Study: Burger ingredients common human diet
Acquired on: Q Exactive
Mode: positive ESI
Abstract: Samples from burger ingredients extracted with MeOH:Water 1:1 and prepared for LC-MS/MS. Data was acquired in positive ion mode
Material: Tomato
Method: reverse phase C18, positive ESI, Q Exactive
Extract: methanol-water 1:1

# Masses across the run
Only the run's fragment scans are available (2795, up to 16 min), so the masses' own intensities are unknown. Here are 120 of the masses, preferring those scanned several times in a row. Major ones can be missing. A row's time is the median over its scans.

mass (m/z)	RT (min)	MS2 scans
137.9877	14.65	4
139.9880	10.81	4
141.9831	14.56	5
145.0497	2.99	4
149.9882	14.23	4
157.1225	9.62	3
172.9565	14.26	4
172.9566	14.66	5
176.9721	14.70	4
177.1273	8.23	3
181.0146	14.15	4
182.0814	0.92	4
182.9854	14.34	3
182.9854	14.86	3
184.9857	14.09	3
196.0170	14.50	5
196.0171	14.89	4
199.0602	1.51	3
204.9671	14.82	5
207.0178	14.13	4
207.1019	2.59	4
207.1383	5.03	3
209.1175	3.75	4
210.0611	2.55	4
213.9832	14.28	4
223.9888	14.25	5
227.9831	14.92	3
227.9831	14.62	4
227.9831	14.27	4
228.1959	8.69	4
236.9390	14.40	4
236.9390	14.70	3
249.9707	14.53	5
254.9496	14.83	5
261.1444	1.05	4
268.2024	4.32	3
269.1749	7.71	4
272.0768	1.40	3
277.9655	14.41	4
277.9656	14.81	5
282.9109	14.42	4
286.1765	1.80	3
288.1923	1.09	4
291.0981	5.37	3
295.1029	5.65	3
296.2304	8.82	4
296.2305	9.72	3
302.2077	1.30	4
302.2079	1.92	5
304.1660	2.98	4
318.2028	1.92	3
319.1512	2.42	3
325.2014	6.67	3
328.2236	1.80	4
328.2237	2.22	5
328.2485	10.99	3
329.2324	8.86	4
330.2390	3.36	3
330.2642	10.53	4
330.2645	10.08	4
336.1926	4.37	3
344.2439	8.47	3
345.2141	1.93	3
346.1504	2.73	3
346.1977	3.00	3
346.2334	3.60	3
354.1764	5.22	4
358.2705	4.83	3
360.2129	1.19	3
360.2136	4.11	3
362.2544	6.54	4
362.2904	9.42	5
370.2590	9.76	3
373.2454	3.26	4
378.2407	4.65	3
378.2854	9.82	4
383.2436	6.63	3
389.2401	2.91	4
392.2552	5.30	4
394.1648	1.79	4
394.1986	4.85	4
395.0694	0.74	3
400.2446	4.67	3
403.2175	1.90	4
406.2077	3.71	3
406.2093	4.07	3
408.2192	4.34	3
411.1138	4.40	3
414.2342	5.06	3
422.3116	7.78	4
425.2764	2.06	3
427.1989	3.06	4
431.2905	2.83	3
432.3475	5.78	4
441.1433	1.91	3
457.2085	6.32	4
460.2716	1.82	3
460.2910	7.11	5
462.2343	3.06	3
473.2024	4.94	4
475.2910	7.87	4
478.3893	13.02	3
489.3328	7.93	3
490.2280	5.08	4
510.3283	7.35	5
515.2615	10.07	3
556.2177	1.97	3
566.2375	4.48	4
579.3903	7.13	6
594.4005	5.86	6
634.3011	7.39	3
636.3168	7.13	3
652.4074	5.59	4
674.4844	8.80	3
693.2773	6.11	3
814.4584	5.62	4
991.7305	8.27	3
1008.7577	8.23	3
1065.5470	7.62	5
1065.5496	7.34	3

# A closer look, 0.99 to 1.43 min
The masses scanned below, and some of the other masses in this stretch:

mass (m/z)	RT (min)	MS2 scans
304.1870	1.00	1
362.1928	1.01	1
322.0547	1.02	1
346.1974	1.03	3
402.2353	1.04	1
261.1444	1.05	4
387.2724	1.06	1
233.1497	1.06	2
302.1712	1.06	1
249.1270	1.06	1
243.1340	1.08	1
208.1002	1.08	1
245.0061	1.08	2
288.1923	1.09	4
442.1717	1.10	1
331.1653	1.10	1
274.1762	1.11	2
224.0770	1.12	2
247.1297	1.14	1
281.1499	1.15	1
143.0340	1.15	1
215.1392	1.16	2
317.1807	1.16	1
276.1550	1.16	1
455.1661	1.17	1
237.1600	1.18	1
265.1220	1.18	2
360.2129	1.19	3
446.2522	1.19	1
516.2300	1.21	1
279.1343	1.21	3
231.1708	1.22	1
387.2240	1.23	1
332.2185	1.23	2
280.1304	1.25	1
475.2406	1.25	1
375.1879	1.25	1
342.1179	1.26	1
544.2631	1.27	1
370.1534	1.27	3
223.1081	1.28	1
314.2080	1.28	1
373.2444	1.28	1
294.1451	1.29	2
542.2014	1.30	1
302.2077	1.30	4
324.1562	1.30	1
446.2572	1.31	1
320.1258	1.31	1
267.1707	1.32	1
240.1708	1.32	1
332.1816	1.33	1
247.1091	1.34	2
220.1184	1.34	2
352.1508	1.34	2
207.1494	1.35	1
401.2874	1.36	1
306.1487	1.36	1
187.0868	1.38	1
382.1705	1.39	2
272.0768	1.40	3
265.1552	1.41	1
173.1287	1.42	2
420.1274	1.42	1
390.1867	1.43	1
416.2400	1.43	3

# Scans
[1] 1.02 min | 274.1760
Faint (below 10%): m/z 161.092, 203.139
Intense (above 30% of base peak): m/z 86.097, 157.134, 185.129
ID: Ion C12H24N3O4+, likely [M+H]+ of C12H23N3O4; structure open. Estimated probability 0.99. Class: Polypeptides.
Chance of each structure for C12H23N3O4 [M+H]+: Ile-Ala-Ala, CCC(C)C(N)C(=O)NC(C)C(=O)NC(C)C(=O)O: 13%; Leu-Ala-Ala, CC(C)CC(N)C(=O)NC(C)C(=O)NC(C)C(=O)O: 7%; Ala-Ile-Ala, CCC(C)C(NC(=O)C(C)N)C(=O)NC(C)C(=O)O: 5%; Ala-Leu-Ala, CC(C)CC(NC(=O)C(C)N)C(=O)NC(C)C(=O)O: 3%; other: 72%
Fragment ions: 203.139 = C9H19N2O3+ loss of C3H5NO; 185.129 = C9H17N2O2+ loss of C3H7NO2; 161.092 = C6H13N2O3+ loss of C6H11NO; 157.134 = C8H17N2O+ loss of C4H7NO3; 86.097 = C5H12N+ loss of C7H12N2O4

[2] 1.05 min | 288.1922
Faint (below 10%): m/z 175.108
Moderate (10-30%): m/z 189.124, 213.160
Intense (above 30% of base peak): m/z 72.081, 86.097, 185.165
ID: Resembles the [M+H]+ spectrum of Leucylvaline (CC(C)CC(N)C(=O)NC(C(=O)O)C(C)C, m/z 231.1703); the precursor differs by +C2H3NO. Ion C13H26N3O4+, neutral C13H25N3O4. The link is tentative.
Fragment ions: 189.124 = C8H17N2O3+ loss of C5H9NO; 185.165 = C10H21N2O+ loss of C3H5NO3; 175.108 = C7H15N2O3+ loss of C6H11NO; 86.097 = C5H12N+; 72.081 = C4H10N+

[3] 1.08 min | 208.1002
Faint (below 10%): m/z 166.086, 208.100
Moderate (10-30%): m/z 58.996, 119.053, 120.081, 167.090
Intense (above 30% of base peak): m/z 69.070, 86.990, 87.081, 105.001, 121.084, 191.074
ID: Composition C8H18NO3S+; not identified further. Estimated probability 1.00. Class: Carboxylic acids and derivatives.
Fragment ions: 208.100 = precursor; 191.074 = C8H15O3S+ loss of NH3; 120.081 = C8H10N+; 119.053 = C5H11OS+ loss of C3H7NO2; 105.001 = C3H5O2S+ loss of C5H13NO; 87.081 = C5H11O+ loss of C3H7NO2S; 86.990 = C3H3OS+; 69.070 = C5H9+ loss of C3H9NO3S; 58.996 = C2H3S+ loss of C6H15NO3

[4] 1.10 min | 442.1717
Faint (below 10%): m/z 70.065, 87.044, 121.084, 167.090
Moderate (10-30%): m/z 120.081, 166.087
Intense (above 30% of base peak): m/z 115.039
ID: Ion C20H28NO10+, likely [M+H]+ of C20H27NO10; structure open. Estimated probability 0.90. Class: Carboxylic acids and derivatives.
Chance of each structure: O=C(CCCC(=O)OC1OC(CO)C(O)C(O)C1O)NC(Cc1ccccc1)C(=O)O as [M+H]+ (in silico): 9%; C=C(C(=O)OCC1OC(OC(=O)C=Cc2ccccc2)C(O)C(O)C1O)C(O)CO as [M+NH4]+: 5%; COC(=O)CCC(=O)NC(Cc1ccccc1)C(=O)OC1OC(CO)C(O)C(O)C1O as [M+H]+ (in silico): 3%; other: 83%
Fragment ions: 166.087 = C9H12NO2+; 120.081 = C8H10N+; 115.039 = C5H7O3+; 87.044 = C4H7O2+; 70.065 = C4H8N+

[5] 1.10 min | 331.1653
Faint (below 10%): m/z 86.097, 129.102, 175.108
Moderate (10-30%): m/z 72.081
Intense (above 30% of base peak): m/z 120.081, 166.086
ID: Composition C18H23N2O4+; not identified further. Estimated probability 1.00. Class: Carboxylic acids and derivatives.
Fragment ions: 175.108 = C7H15N2O3+ loss of C11H8O; 166.086 = C9H12NO2+ loss of C9H11NO2; 129.102 = C6H13N2O+; 120.081 = C8H10N+; 86.097 = C5H12N+; 72.081 = C4H10N+

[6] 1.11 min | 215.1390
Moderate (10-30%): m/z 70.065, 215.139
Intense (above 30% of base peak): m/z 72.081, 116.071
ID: [M+H]+ of C10H18N2O3; probably Valylproline, CC(C)C(N)C(=O)N1CCCC1C(=O)O or a near isomer. Estimated probability 0.77. Class: Carboxylic acids and derivatives.
Fragment ions: 215.139 = precursor; 116.071 = C5H10NO2+ loss of C5H9NO; 72.081 = C4H10N+ loss of C6H9NO3; 70.065 = C4H8N+ loss of C6H11NO3

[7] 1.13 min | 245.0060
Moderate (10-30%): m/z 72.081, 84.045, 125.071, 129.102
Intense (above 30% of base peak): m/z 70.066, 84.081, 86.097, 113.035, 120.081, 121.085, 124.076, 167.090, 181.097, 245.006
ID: By mass alone: 113.035 C4H5N2O2+, 84.045 C4H6NO+.

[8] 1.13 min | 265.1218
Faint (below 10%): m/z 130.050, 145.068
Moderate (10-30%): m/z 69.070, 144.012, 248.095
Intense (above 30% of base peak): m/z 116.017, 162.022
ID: Composition C10H21N2O4S+; not identified further. Estimated probability 0.96. Class: Carboxylic acids and derivatives.
Chance of each structure for C10H20N2O4S [M+H]+: 3-methylbutanol-cysteinylglycinezwitterion, CC(C)(CCO)SCC(N)C(=O)NCC(=O)O: 17%; other: 83%
Fragment ions: 248.095 = C10H18NO4S+ loss of NH3; 162.022 = C5H8NO3S+ loss of C5H13NO; 145.068 = C7H13OS+ loss of C3H8N2O3; 144.012 = C5H6NO2S+; 130.050 = C5H8NO3+ loss of C5H13NOS; 116.017 = C4H6NOS+ loss of C6H15NO3; 69.070 = C5H9+ loss of C5H12N2O4S

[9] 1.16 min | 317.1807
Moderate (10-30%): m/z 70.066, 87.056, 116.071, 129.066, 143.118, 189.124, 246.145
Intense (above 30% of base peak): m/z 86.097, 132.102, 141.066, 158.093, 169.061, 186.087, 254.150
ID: Ion C13H25N4O5+, likely [M+H]+ of C13H24N4O5; structure open. Estimated probability 0.96. Class: Polypeptides.
Chance of each structure for C13H24N4O5 [M+H]+: Ala-Asn-Leu, CC(C)CC(NC(=O)C(CC(N)=O)NC(=O)C(C)N)C(=O)O: 14%; Ala-Asn-Ile, CCC(C)C(NC(=O)C(CC(N)=O)NC(=O)C(C)N)C(=O)O: 7%; other: 79%
Fragment ions: 254.150 = C12H20N3O3+ loss of CH5NO2; 246.145 = C10H20N3O4+ loss of C3H5NO; 189.124 = C8H17N2O3+ loss of C5H8N2O2; 186.087 = C7H12N3O3+ loss of C6H13NO2; 169.061 = C7H9N2O3+ loss of C6H16N2O2; 158.093 = C6H12N3O2+ loss of C7H13NO3; 143.118 = C7H15N2O+ loss of C6H10N2O4; 141.066 = C6H9N2O2+ loss of C7H16N2O3; 132.102 = C6H14NO2+ loss of C7H11N3O3; 129.066 = C5H9N2O2+ loss of C8H16N2O3; 116.071 = C5H10NO2+; 87.056 = C3H7N2O+; 86.097 = C5H12N+; 70.066 = C4H8N+

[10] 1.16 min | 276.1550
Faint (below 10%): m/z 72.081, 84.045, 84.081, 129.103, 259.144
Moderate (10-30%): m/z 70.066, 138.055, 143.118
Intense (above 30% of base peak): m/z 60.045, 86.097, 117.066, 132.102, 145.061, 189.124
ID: Ion C11H22N3O5+, likely [M+H]+ of C11H21N3O5; structure open. Estimated probability 0.99. Class: Carboxylic acids and derivatives.
Chance of each structure for C11H21N3O5 [M+H]+: Ser-Gly-Leu, CC(C)CC(NC(=O)CNC(=O)C(N)CO)C(=O)O: 45%; Ser-Gly-Ile, CCC(C)C(NC(=O)CNC(=O)C(N)CO)C(=O)O: 5%; other: 50%
Fragment ions: 189.124 = C8H17N2O3+ loss of C3H5NO2; 145.061 = C5H9N2O3+ loss of C6H13NO2; 143.118 = C7H15N2O+ loss of C4H7NO4; 138.055 = C7H8NO2+; 132.102 = C6H14NO2+ loss of C5H8N2O3; 129.103 = C6H13N2O+ loss of C5H9NO4; 117.066 = C4H9N2O2+ loss of C7H13NO3; 86.097 = C5H12N+ loss of C6H10N2O5; 84.081 = C5H10N+ loss of C6H12N2O5; 84.045 = C4H6NO+ loss of C7H16N2O4; 72.081 = C4H10N+; 70.066 = C4H8N+; 60.045 = C2H6NO+

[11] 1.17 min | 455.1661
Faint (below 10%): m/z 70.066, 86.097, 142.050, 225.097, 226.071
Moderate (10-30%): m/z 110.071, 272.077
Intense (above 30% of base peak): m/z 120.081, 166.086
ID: Formula candidates: C20H27N2O10+, score 0.72. Under C20H27N2O10+: assigned ions: 272.077 C11H14NO7+, 226.071 C10H12NO5+, 225.097 C8H17O7+, 166.086 C9H12NO2+, 142.050 C6H8NO3+, 120.081 C8H10N+, 86.097 C5H12N+, 70.066 C4H8N+.

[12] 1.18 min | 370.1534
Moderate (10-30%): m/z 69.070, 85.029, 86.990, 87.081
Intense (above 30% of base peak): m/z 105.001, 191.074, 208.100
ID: Ion C14H28NO8S+, likely [M+H]+ of C14H27NO8S; structure open. Estimated probability 0.94.
Fragment ions: 208.100 = C8H18NO3S+ loss of C6H10O5; 191.074 = C8H15O3S+ loss of C6H13NO5; 105.001 = C3H5O2S+; 87.081 = C5H11O+; 86.990 = C3H3OS+; 85.029 = C4H5O2+; 69.070 = C5H9+

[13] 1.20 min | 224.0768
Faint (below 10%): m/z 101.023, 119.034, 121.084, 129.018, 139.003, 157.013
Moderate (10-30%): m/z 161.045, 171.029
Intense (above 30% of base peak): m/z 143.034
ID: Ion C7H14NO7+, likely [M+NH4]+ of C7H10O7; structure open. Estimated probability 0.99. Class: Carboxylic acids and derivatives.
Chance of each structure for C7H10O7 [M+NH4]+: 3-Hydroxy-3-(methoxycarbonyl)pentanedioic acid, COC(=O)C(O)(CC(=O)O)CC(=O)O: 12%; 2-hydroxy-2-(2-methoxy-2-oxoethyl)butanedioic acid, COC(=O)CC(O)(CC(=O)O)C(=O)O: 8%; other: 80%
Fragment ions: 171.029 = C7H7O5+ loss of 2 H2O + NH3; 161.045 = C6H9O5+ loss of CH5NO2; 157.013 = C6H5O5+; 143.034 = C6H7O4+; 129.018 = C5H5O4+; 119.034 = C4H7O4+ loss of C3H7NO3; 101.023 = C4H5O3+ loss of C3H9NO4

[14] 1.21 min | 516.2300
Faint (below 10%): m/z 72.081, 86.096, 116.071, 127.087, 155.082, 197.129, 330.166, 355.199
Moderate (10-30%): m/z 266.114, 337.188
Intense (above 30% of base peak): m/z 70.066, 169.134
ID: Ion C21H34N5O10+, likely [M+H]+ of C21H33N5O10; structure open. Estimated probability 0.99. Class: Polypeptides.
Chance of each structure for C21H33N5O10 [M+H]+: CC(C)C(NC(=O)C1CCCN1C(=O)CNC(=O)C(N)CCC(=O)O)C(=O)NC(CC(=O)O)C(=O)O (in silico): 17%; other: 83%
Fragment ions: 355.199 = C16H27N4O5+ loss of C5H7NO5; 337.188 = C16H25N4O4+ loss of C5H9NO6; 330.166 = C14H24N3O6+ loss of C7H10N2O4; 266.114 = C12H16N3O4+; 197.129 = C10H17N2O2+; 169.134 = C9H17N2O+; 155.082 = C7H11N2O2+; 127.087 = C6H11N2O+; 116.071 = C5H10NO2+; 86.096 = C5H12N+; 72.081 = C4H10N+; 70.066 = C4H8N+

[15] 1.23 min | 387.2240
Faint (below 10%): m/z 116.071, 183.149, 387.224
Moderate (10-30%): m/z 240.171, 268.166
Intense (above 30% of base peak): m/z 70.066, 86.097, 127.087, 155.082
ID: Ion C17H31N4O6+, likely [M+H]+ of C17H30N4O6; structure open. Estimated probability 0.98. Class: Polypeptides.
Chance of each structure for C17H30N4O6 [M+H]+: CCC(C)C(NC(=O)C1CCCN1C(=O)CN)C(=O)NC(C(=O)O)C(C)O (in silico): 12%; other: 88%
Fragment ions: 387.224 = precursor; 268.166 = C13H22N3O3+ loss of C4H9NO3; 240.171 = C12H22N3O2+ loss of C5H9NO4; 183.149 = C10H19N2O+; 155.082 = C7H11N2O2+; 127.087 = C6H11N2O+; 116.071 = C5H10NO2+; 86.097 = C5H12N+; 70.066 = C4H8N+

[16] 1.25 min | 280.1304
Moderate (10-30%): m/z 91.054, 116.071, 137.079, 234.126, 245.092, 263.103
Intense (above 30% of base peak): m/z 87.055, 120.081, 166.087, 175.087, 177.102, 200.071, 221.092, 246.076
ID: [M+H]+, C13H17N3O4, C(N)(CC(N)=O)C(=O)NC(Cc1ccccc1)C(=O)O, asparaginyl-phenylalanine [level 2]. Compound class: Organic acids and derivatives / Carboxylic acids and derivatives.
Fragment ions: 263.103 = C13H15N2O4+ loss of NH3; 245.092 = C13H13N2O3+ loss of H2O + NH3; 221.092 = C11H13N2O3+ from *C(N)C(=O)NC(Cc1ccccc1)C(=O)O; 200.071 = C12H10NO2+; 177.102 = C10H13N2O+ loss of C3H5NO3; 175.087 = C10H11N2O+ loss of C3H7NO3; 166.087 = C9H12NO2+ from *NC(Cc1ccccc1)C(=O)O; 120.081 = C8H10N+ phenylalanine immonium; 91.054 = C7H7+ benzyl/tropylium; 87.055 = C3H7N2O+ loss of C10H11NO3

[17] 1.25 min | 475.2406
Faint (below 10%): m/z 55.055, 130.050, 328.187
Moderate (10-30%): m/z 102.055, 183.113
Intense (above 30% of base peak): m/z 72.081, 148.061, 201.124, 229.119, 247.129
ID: Ion C20H35N4O9+, likely [M+H]+ of C20H34N4O9; structure open. Estimated probability 1.00. Class: Polypeptides.
Chance of each structure for C20H34N4O9 [M+H]+: CC(C)C(NC(=O)C(N)CCC(=O)O)C(=O)NC(C(=O)NC(CCC(=O)O)C(=O)O)C(C)C (in silico): 20%; other: 80%
Fragment ions: 328.187 = C15H26N3O5+ loss of C5H9NO4; 247.129 = C10H19N2O5+; 229.119 = C10H17N2O4+; 201.124 = C9H17N2O3+; 183.113 = C9H15N2O2+; 148.061 = C5H10NO4+; 130.050 = C5H8NO3+; 102.055 = C4H8NO2+; 72.081 = C4H10N+; 55.055 = C4H7+

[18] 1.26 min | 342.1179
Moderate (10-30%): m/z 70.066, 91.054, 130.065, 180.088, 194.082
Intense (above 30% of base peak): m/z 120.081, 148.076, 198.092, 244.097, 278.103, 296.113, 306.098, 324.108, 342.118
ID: Ion C15H20NO8+, likely [M+H]+ of C15H19NO8; structure open. Estimated probability 0.95. Class: Carboxylic acids and derivatives.
Chance of each structure for C15H19NO8 [M+H]+: O=C(O)C(Cc1ccccc1)NC(=O)C1OC(O)C(O)C(O)C1O (in silico): 15%; O=C(O)C(Cc1ccccc1)NCC(=O)C(O)C(O)C(O)C(=O)O: 5%; other: 80%
Fragment ions: 342.118 = precursor; 324.108 = C15H18NO7+ loss of H2O; 306.098 = C15H16NO6+ loss of 2 H2O; 296.113 = C14H18NO6+ loss of CH2O2; 278.103 = C14H16NO5+ loss of CH2O2 + H2O; 244.097 = C14H14NO3+; 198.092 = C13H12NO+; 194.082 = C10H12NO3+ loss of C5H8O5; 148.076 = C9H10NO+ loss of C6H10O7; 130.065 = C9H8N+; 120.081 = C8H10N+; 91.054 = C7H7+; 70.066 = C4H8N+

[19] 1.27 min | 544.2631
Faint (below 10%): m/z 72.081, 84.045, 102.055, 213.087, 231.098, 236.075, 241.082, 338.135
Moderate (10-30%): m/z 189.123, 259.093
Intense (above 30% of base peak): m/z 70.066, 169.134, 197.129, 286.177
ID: Ion C23H38N5O10+, likely [M+H]+ of C23H37N5O10; structure open. Estimated probability 0.99. Class: Polypeptides.
Chance of each structure for C23H37N5O10 [M+H]+: CC(NC(=O)C(NC(=O)C1CCCN1C(=O)C(CCC(=O)O)NC(=O)C(N)CCC(=O)O)C(C)C)C(=O)O (in silico): 12%; other: 88%
Fragment ions: 338.135 = C15H20N3O6+; 286.177 = C13H24N3O4+; 259.093 = C10H15N2O6+; 241.082 = C10H13N2O5+; 231.098 = C9H15N2O5+; 213.087 = C9H13N2O4+; 197.129 = C10H17N2O2+; 189.123 = C8H17N2O3+; 169.134 = C9H17N2O+; 102.055 = C4H8NO2+; 84.045 = C4H6NO+; 72.081 = C4H10N+; 70.066 = C4H8N+

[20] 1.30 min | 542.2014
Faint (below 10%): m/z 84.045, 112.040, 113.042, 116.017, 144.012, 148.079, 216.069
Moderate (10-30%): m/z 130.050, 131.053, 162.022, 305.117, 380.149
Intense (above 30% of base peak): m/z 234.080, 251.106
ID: Ion C20H36N3O12S+, likely [M+H]+ of C20H35N3O12S; structure open. Estimated probability 0.94. Class: Carboxylic acids and derivatives.
Fragment ions: 380.149 = C14H26N3O7S+ loss of C6H10O5; 305.117 = C12H21N2O5S+; 234.080 = C9H16NO4S+; 216.069 = C9H14NO3S+; 162.022 = C5H8NO3S+; 148.079 = C6H14NOS+; 144.012 = C5H6NO2S+; 131.053 = C6H11OS+; 130.050 = C5H8NO3+; 116.017 = C4H6NOS+; 113.042 = C6H9S+; 112.040 = C5H6NO2+; 84.045 = C4H6NO+

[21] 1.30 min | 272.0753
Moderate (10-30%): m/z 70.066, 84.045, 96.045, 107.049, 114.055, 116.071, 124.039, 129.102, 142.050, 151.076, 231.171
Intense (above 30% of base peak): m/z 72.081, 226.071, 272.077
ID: Composition C11H14NO7+; not identified further. Estimated probability 0.99.
Fragment ions: 272.077 = precursor; 226.071 = C10H12NO5+ loss of CH2O2; 151.076 = C9H11O2+ loss of C2H3NO5; 142.050 = C6H8NO3+ loss of C5H6O4; 124.039 = C6H6NO2+ loss of C5H8O5; 116.071 = C5H10NO2+ loss of C6H4O5; 114.055 = C5H8NO2+ loss of C6H6O5; 107.049 = C7H7O+ loss of C4H7NO6; 96.045 = C5H6NO+ loss of C6H8O6; 84.045 = C4H6NO+ loss of C7H8O6; 72.081 = C4H10N+ loss of C7H4O7; 70.066 = C4H8N+

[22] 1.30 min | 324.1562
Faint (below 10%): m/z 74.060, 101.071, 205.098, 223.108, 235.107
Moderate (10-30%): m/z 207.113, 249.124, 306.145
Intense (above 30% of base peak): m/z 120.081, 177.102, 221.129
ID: Tentatively Gly-Phe-Thr, CC(O)C(NC(=O)C(Cc1ccccc1)NC(=O)CN)C(=O)O or a related isomer (C15H21N3O5, [M+H]+). Estimated probability 0.58.
Fragment ions: 306.145 = C15H20N3O4+ loss of H2O; 249.124 = C13H17N2O3+ loss of C2H5NO2; 235.107 = C12H15N2O3+ loss of C3H7NO2; 223.108 = C11H15N2O3+ loss of C4H7NO2; 221.129 = C12H17N2O2+ loss of C3H5NO3; 207.113 = C11H15N2O2+ loss of C4H7NO3; 205.098 = C11H13N2O2+ loss of C4H9NO3; 177.102 = C10H13N2O+ loss of C5H9NO4; 120.081 = C8H10N+; 101.071 = C4H9N2O+; 74.060 = C3H8NO+

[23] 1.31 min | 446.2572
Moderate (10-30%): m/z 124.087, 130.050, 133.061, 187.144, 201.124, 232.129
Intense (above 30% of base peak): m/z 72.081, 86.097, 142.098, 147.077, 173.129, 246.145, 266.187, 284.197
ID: By mass alone: 173.129 C8H17N2O2+, 147.077 C5H11N2O3+, 142.098 C6H12N3O+, 130.050 C5H8NO3+, 124.087 C6H10N3+, 86.097 C5H12N+, 72.081 C4H10N+.

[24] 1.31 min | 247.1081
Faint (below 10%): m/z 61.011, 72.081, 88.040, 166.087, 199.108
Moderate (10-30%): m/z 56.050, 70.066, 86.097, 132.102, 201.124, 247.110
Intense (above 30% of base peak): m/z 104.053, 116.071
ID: Best ion formula, uncertain: C13H15N2O3+. This ion alone may not settle the call. Estimated probability 0.63.
Fragment ions: 247.110 = precursor; 166.087 = C9H12NO2+ loss of C4H3NO; 116.071 = C5H10NO2+ loss of C8H5NO; 88.040 = C3H6NO2+ loss of C10H9NO; 72.081 = C4H10N+ loss of C9H5NO3; 70.066 = C4H8N+ loss of C9H7NO3; 56.050 = C3H6N+ loss of C10H9NO3

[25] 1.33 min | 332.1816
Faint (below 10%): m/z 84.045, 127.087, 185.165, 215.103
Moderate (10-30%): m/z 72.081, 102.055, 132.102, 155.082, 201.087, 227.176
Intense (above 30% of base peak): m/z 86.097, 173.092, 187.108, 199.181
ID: Ion C14H26N3O6+, likely [M+H]+ of C14H25N3O6; structure open. Estimated probability 0.99.
Chance of each structure for C14H25N3O6 [M+H]+: Asp-Val-Val, CC(C)C(NC(=O)C(NC(=O)C(N)CC(=O)O)C(C)C)C(=O)O: 15%; other: 85%
Fragment ions: 227.176 = C12H23N2O2+ loss of C2H3NO4; 215.103 = C9H15N2O4+ loss of C5H11NO2; 201.087 = C8H13N2O4+ loss of C6H13NO2; 199.181 = C11H23N2O+ loss of C3H3NO5; 187.108 = C8H15N2O3+ loss of C6H11NO3; 185.165 = C10H21N2O+ loss of C4H5NO5; 173.092 = C7H13N2O3+ loss of C7H13NO3; 155.082 = C7H11N2O2+ loss of C7H15NO4; 132.102 = C6H14NO2+; 127.087 = C6H11N2O+; 102.055 = C4H8NO2+; 86.097 = C5H12N+; 84.045 = C4H6NO+; 72.081 = C4H10N+

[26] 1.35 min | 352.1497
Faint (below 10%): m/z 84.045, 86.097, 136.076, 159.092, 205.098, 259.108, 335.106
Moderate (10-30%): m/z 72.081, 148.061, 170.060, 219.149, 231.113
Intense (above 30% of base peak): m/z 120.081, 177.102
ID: Ion C16H22N3O6+, likely [M+H]+ of C16H21N3O6; structure open. Estimated probability 0.95.
Chance of each structure for C16H21N3O6 [M+H]+: Gly-Phe-Glu, NCC(=O)NC(Cc1ccccc1)C(=O)NC(CCC(=O)O)C(=O)O: 5%; Phe-Gly-Glu, NC(Cc1ccccc1)C(=O)NCC(=O)NC(CCC(=O)O)C(=O)O: 5%; other: 90%
Fragment ions: 259.108 = C14H15N2O3+ loss of C2H7NO3; 231.113 = C13H15N2O2+ loss of C3H7NO4; 219.149 = C13H19N2O+ loss of C3H3NO5; 205.098 = C11H13N2O2+ loss of C5H9NO4; 177.102 = C10H13N2O+ loss of C6H9NO5; 170.060 = C11H8NO+ loss of C5H14N2O5; 159.092 = C10H11N2+ loss of C6H11NO6; 148.061 = C5H10NO4+; 136.076 = C8H10NO+; 120.081 = C8H10N+; 86.097 = C5H12N+; 84.045 = C4H6NO+; 72.081 = C4H10N+

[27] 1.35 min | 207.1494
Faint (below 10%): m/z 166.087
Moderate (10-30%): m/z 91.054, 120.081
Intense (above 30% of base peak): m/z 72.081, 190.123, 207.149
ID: Ion C12H19N2O+, likely [M+H]+ of C12H18N2O; structure open. Estimated probability 0.99. Class: Benzene and substituted derivatives.
Chance of each structure for C12H18N2O [M+H]+: N-(4-aminobutyl)-2-phenylacetamide, NCCCCNC(=O)Cc1ccccc1 (in silico): 22%; other: 78%
Fragment ions: 207.149 = precursor; 190.123 = C12H16NO+ loss of NH3; 120.081 = C8H10N+ loss of C4H9NO; 91.054 = C7H7+ loss of C5H12N2O; 72.081 = C4H10N+ loss of C8H9NO

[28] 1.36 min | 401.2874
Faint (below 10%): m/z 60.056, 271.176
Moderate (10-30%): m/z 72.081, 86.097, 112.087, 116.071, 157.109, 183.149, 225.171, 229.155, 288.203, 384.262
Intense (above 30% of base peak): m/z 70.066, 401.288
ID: Ion C18H37N6O4+, likely [M+H]+ of C18H36N6O4; structure open. Estimated probability 0.95. Class: Polypeptides.
Chance of each structure for C18H36N6O4 [M+H]+: Arg-Ile-Ile, CCC(C)C(NC(=O)C(NC(=O)C(N)CCCN=C(N)N)C(C)CC)C(=O)O: 8%; Arg-Ile-Leu, CCC(C)C(NC(=O)C(N)CCCN=C(N)N)C(=O)NC(CC(C)C)C(=O)O: 4%; Arg-Leu-Ile, CCC(C)C(NC(=O)C(CC(C)C)NC(=O)C(N)CCCN=C(N)N)C(=O)O: 4%; other: 84%
Fragment ions: 401.288 = precursor; 384.262 = C18H34N5O4+ loss of NH3; 288.203 = C12H26N5O3+ loss of C6H11NO; 271.176 = C12H23N4O3+ loss of C6H14N2O; 229.155 = C11H21N2O3+ loss of C7H16N4O; 225.171 = C11H21N4O+ loss of C7H16N2O3; 183.149 = C10H19N2O+; 157.109 = C6H13N4O+; 116.071 = C5H10NO2+; 112.087 = C5H10N3+; 86.097 = C5H12N+; 72.081 = C4H10N+; 70.066 = C4H8N+

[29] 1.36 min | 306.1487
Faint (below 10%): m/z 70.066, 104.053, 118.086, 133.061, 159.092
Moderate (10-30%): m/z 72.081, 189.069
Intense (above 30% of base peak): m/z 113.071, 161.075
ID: Tentatively Gly-Met-Val, CSCCC(NC(=O)CN)C(=O)NC(C(=O)O)C(C)C or a related isomer (C12H23N3O4S, [M+H]+). Estimated probability 0.54. Class: Carboxylic acids and derivatives.
Fragment ions: 189.069 = C7H13N2O2S+ loss of C5H11NO2; 161.075 = C6H13N2OS+ loss of C6H11NO3; 159.092 = C10H11N2+; 133.061 = C4H9N2O3+ loss of C8H15NOS; 118.086 = C5H12NO2+ loss of C7H12N2O2S; 113.071 = C5H9N2O+ loss of C7H15NO3S; 104.053 = C4H10NS+; 72.081 = C4H10N+; 70.066 = C4H8N+

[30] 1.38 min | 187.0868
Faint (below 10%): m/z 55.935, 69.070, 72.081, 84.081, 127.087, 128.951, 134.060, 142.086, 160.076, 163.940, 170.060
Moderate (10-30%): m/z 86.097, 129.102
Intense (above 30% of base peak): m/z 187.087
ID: Composition C11H11N2O+; not identified further. This ion alone may not settle the call.

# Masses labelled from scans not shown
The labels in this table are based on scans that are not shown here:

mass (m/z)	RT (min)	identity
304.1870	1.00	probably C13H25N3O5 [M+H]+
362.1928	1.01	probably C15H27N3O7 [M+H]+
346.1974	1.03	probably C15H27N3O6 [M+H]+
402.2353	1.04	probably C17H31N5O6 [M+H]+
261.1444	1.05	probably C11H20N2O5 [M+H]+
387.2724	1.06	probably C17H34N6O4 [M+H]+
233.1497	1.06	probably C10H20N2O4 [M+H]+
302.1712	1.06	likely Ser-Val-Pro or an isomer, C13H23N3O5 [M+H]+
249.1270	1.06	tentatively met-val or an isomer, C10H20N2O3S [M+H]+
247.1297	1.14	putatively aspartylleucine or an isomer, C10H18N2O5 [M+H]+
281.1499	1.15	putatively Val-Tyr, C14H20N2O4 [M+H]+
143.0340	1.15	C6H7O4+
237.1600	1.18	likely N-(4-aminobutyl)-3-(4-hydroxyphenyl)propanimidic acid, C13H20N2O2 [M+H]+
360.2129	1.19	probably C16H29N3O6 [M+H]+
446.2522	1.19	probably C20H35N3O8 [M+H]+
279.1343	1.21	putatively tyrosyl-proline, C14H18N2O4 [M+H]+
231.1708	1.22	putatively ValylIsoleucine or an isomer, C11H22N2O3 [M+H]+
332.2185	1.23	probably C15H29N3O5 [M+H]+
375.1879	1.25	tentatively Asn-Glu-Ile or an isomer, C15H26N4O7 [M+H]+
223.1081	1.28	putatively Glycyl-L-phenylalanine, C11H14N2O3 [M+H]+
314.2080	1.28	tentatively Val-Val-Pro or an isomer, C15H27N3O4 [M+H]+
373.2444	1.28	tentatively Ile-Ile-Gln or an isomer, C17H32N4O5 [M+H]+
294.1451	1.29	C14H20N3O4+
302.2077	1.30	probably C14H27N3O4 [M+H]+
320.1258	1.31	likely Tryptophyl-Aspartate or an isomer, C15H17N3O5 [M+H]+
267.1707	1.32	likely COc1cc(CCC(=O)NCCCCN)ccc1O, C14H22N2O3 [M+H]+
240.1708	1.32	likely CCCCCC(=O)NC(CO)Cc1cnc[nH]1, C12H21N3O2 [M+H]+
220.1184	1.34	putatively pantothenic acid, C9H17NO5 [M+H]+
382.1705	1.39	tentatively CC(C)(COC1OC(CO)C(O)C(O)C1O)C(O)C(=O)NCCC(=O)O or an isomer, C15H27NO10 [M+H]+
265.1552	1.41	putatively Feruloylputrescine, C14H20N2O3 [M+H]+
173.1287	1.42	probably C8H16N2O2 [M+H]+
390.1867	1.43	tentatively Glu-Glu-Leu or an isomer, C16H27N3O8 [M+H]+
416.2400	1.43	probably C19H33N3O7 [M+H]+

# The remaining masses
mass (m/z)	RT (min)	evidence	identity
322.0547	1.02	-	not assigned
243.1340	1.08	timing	probably [M+H-H2O]+ of the molecule that gives 261.1444 (C11H20N2O5)
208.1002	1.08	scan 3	C8H18NO3S+
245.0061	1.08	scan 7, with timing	probably [M+K]+ of the molecule that gives 224.0770 (C7H10O7)
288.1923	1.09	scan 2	probably C13H25N3O4 [M+H]+
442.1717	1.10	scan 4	probably C20H27NO10 [M+H]+
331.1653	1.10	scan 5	C18H23N2O4+
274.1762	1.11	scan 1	probably C12H23N3O4 [M+H]+
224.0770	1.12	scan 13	probably C7H10O7 [M+NH4]+
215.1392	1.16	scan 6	likely Valylproline or an isomer, C10H18N2O3 [M+H]+
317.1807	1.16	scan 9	probably C13H24N4O5 [M+H]+
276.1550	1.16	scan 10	probably C11H21N3O5 [M+H]+
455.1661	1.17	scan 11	not assigned
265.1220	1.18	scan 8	C10H21N2O4S+
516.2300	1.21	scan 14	probably C21H33N5O10 [M+H]+
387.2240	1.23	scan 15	probably C17H30N4O6 [M+H]+
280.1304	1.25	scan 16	putatively asparaginyl-phenylalanine, C13H17N3O4 [M+H]+
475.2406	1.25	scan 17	probably C20H34N4O9 [M+H]+
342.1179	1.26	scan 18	probably C15H19NO8 [M+H]+
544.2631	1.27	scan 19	probably C23H37N5O10 [M+H]+
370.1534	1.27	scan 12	probably C14H27NO8S [M+H]+
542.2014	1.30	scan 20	probably C20H35N3O12S [M+H]+
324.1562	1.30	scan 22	tentatively Gly-Phe-Thr or an isomer, C15H21N3O5 [M+H]+
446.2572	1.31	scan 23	not assigned
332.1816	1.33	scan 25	probably C14H25N3O6 [M+H]+
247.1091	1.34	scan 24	tentatively C13H15N2O3+
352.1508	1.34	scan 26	probably C16H21N3O6 [M+H]+
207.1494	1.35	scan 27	probably C12H18N2O [M+H]+
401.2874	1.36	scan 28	probably C18H36N6O4 [M+H]+
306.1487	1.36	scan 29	tentatively Gly-Met-Val or an isomer, C12H23N3O4S [M+H]+
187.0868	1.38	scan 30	probably C11H11N2O+
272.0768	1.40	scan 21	C11H14NO7+
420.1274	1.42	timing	probably [M+K]+ of the molecule that gives 382.1705 (C15H27NO10)

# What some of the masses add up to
- At 1.05 min, 2 masses probably come from one molecule, C11H20N2O5: 261.1444 [M+H]+ and 243.1340 [M+H-H2O]+.
- At 1.12 min, 2 masses probably come from one molecule, C7H10O7: 224.0770 [M+NH4]+ and 245.0061 [M+K]+.
- At 1.39 min, 2 masses probably come from one molecule, tentatively CC(C)(COC1OC(CO)C(O)C(O)C1O)C(O)C(=O)NCCC(=O)O or an isomer (C15H27NO10): 382.1705 [M+H]+ and 420.1274 [M+K]+.